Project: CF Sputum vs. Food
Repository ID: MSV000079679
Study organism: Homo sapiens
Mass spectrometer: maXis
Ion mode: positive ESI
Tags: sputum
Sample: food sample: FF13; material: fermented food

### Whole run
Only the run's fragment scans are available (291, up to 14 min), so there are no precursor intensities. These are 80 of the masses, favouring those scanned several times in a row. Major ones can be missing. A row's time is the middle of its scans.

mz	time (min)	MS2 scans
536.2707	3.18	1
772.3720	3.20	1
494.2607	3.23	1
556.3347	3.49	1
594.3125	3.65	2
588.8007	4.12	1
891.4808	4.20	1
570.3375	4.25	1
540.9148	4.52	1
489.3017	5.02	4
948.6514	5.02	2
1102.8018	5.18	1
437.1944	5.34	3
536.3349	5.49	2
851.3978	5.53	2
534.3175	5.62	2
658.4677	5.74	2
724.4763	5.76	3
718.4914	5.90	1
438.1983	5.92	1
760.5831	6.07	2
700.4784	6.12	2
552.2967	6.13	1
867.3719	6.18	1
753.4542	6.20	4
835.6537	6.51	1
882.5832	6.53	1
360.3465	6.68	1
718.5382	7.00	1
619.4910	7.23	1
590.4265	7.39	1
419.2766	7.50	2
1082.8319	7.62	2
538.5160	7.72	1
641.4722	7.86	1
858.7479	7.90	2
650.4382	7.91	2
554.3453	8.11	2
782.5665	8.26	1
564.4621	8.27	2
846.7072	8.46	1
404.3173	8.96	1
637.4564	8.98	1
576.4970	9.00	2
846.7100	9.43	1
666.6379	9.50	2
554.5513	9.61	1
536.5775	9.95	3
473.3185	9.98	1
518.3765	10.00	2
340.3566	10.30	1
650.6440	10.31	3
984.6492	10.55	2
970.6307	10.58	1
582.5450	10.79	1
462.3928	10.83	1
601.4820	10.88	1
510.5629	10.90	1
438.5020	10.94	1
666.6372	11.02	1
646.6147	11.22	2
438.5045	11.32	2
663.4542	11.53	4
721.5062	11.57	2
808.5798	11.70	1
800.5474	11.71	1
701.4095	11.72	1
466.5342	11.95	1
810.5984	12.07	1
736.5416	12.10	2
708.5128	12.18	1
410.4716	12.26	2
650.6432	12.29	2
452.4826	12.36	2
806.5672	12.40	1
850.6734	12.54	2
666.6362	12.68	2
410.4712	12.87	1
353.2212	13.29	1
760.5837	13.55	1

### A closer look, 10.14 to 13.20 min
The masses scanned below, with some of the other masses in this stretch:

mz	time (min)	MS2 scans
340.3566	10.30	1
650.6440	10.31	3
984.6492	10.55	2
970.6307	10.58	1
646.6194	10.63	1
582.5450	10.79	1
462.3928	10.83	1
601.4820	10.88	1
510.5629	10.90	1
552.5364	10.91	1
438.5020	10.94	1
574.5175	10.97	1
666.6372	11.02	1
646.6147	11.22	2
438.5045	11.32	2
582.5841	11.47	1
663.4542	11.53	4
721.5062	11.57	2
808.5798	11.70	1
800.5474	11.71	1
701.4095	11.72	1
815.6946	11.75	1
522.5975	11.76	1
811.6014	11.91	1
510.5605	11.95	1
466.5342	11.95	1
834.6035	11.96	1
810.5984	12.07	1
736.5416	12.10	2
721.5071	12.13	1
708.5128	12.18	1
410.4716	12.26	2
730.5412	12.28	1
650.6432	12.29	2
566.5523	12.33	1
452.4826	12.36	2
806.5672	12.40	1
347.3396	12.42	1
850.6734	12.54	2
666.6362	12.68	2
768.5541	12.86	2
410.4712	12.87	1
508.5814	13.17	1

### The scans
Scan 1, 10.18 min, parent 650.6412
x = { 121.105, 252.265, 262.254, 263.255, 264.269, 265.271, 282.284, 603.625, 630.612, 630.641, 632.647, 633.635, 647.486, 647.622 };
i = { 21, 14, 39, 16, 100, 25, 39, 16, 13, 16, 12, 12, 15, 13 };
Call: Ion formula probably C42H84NO3+. This scan alone may not settle the call. Some main peaks are unassigned, so the spectrum may be mixed.

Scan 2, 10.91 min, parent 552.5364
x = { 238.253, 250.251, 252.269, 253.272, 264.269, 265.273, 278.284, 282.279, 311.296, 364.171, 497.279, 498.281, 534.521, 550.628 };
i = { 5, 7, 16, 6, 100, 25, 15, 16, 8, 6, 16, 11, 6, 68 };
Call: [M+H]+ of Cer 18:1;O2/17:0, C35H69NO3 (rule-based lipid annotation). Double-bond positions are not determined.
Peak assignments:
- m/z 311.296 C20H39O2+
- m/z 282.279 C18H36NO+
- m/z 278.284 C19H36N+
- m/z 264.269 C18H34N+
- m/z 252.269 C17H34N+
- m/z 238.253 C16H32N+

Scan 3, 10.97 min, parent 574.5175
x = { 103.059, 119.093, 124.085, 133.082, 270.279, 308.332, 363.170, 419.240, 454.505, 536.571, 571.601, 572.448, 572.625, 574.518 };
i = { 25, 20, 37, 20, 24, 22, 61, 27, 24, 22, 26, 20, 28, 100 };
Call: Appears at about the same time as scan 2, and together they fit one molecule, C35H69NO3, as [M+H]+ there and [M+Na]+ here. That would make the ion C35H69NNaO3+.

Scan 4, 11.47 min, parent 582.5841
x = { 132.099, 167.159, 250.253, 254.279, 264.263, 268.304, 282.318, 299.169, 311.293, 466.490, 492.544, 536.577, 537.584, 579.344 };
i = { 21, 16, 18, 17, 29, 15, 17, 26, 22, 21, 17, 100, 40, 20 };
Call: Candidate ion formulas, none certain: C37H76NO3+ 0.22.

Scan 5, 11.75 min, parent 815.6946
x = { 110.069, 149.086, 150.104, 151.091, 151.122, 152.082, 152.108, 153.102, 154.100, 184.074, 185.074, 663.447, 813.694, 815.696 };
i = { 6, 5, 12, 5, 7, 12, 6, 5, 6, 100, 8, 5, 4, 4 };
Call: Low-mass fragments fit 152.108 C9H14NO+, 152.082 C7H10N3O+.

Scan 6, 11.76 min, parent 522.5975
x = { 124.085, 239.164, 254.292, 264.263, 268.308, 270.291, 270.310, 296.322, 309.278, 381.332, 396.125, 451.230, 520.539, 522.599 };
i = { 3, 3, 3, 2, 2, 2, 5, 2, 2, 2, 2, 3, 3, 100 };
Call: Ion formula probably C36H76N+.

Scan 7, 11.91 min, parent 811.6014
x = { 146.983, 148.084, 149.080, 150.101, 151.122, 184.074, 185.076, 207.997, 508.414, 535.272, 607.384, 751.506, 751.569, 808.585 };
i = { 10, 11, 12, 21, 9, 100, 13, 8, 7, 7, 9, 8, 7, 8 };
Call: Low-mass fragments fit 151.122 C9H15N2+.

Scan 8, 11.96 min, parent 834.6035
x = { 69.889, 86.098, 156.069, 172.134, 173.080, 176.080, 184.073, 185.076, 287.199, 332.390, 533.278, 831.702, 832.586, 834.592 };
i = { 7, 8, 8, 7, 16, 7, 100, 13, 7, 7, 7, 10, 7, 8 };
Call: PC 40:6, C48H84NO8P, [M+H]+; phosphatidylcholine by its class-specific fragments.
Peak assignments:
- m/z 172.134 C9H18NO2+

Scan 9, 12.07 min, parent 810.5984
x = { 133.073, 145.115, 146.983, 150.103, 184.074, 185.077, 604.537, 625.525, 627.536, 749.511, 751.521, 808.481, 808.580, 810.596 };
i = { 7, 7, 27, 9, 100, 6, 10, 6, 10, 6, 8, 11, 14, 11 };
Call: Likely the lipid PC 38:4 (C46H84NO8P, [M+H]+).
Peak assignments:
- m/z 810.596 precursor
- m/z 627.536 C41H71O4+

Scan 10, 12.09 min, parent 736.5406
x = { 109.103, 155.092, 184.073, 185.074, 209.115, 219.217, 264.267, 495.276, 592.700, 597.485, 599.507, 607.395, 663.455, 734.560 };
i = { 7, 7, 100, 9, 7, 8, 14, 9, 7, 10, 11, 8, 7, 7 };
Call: Low-mass fragments fit 155.092 C6H11N4O+.

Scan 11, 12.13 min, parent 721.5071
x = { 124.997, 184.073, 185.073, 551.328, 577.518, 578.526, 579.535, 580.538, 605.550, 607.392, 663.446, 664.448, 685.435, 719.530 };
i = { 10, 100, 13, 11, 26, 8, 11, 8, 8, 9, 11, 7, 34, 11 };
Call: Ion formula probably C44H70N2O4P+. Another ion of the same compound would help confirm this.
Peak assignments:
- m/z 664.448 C41H63NO4P+ (loss of C3H7N)
- m/z 607.392 C38H56O4P+
- m/z 551.328 C34H48O4P+

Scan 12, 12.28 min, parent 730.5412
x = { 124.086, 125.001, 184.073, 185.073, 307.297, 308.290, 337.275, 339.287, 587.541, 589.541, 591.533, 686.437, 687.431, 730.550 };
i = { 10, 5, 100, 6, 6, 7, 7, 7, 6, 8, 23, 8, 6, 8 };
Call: Fragments are those of a phosphatidylcholine. Mass fits PC 32:2, C40H76NO8P, as [M+H]+.
Peak assignments:
- m/z 591.533 C38H71O4+
- m/z 587.541 C39H71O3+
- m/z 337.275 C21H37O3+
- m/z 125.001 C2H6O4P+

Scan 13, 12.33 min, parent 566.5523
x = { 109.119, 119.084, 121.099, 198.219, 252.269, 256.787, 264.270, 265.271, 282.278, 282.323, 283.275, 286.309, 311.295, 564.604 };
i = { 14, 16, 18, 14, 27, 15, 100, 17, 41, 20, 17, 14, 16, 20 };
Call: Cer 18:1;O2/18:0, C36H71NO3, [M+H]+; ceramide by its class-specific fragments.
Peak assignments:
- m/z 311.295 C20H39O2+
- m/z 286.309 C18H40NO+
- m/z 282.278 C18H36NO+
- m/z 264.270 C18H34N+
- m/z 252.269 C17H34N+

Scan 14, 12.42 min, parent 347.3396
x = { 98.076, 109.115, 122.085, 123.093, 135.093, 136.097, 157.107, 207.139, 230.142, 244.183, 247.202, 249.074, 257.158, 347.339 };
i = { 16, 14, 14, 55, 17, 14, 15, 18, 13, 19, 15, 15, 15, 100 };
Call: Low-mass fragments fit 136.097 C5H14NO3+, 123.093 C7H11N2+.

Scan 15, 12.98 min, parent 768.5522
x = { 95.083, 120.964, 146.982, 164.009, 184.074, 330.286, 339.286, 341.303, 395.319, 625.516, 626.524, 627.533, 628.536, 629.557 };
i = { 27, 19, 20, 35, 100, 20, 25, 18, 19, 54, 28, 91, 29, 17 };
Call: Composition C43H79NO8P+; not identified further.

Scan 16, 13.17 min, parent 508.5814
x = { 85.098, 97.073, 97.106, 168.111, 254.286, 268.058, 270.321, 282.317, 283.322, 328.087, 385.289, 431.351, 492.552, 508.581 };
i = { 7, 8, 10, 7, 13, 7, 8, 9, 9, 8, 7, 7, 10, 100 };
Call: Ion formula probably C35H74N+.

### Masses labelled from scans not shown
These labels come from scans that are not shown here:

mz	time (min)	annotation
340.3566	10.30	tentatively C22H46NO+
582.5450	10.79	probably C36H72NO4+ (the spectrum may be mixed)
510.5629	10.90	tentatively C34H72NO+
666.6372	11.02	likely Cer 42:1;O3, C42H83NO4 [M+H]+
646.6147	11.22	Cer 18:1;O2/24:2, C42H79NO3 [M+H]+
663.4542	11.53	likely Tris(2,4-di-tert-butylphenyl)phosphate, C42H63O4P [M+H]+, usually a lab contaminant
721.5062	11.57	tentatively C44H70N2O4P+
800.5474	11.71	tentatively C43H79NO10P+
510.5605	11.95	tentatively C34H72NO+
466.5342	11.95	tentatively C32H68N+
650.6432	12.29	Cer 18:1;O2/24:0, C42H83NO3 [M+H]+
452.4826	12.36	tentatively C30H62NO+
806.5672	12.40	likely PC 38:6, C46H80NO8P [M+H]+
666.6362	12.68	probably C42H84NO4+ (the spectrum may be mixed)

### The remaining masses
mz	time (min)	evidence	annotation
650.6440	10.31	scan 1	tentatively C42H84NO3+ (the spectrum may be mixed)
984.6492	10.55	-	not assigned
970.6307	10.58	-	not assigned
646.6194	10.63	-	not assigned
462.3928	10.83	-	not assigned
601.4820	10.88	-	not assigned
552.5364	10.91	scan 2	Cer 18:1;O2/17:0, C35H69NO3 [M+H]+
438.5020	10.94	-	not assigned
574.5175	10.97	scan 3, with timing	probably [M+Na]+ of the molecule that gives 552.5364 (Cer 18:1;O2/17:0)
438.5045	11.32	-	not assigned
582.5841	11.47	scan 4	not assigned
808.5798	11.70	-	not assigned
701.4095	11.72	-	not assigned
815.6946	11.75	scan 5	not assigned
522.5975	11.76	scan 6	tentatively C36H76N+
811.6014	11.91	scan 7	not assigned
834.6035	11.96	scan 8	PC 40:6, C48H84NO8P [M+H]+
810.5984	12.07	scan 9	likely PC 38:4, C46H84NO8P [M+H]+
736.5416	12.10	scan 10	not assigned
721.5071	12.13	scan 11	tentatively C44H70N2O4P+
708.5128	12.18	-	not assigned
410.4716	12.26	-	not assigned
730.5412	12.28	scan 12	PC 32:2, C40H76NO8P [M+H]+
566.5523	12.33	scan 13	Cer 18:1;O2/18:0, C36H71NO3 [M+H]+
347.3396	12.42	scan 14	not assigned
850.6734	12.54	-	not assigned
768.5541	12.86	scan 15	probably C43H79NO8P+
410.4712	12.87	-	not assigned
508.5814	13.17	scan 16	tentatively C35H74N+

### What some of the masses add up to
- At 10.91 min, 2 masses probably come from one molecule, Cer 18:1;O2/17:0 (C35H69NO3): 552.5364 [M+H]+ and 574.5175 [M+Na]+.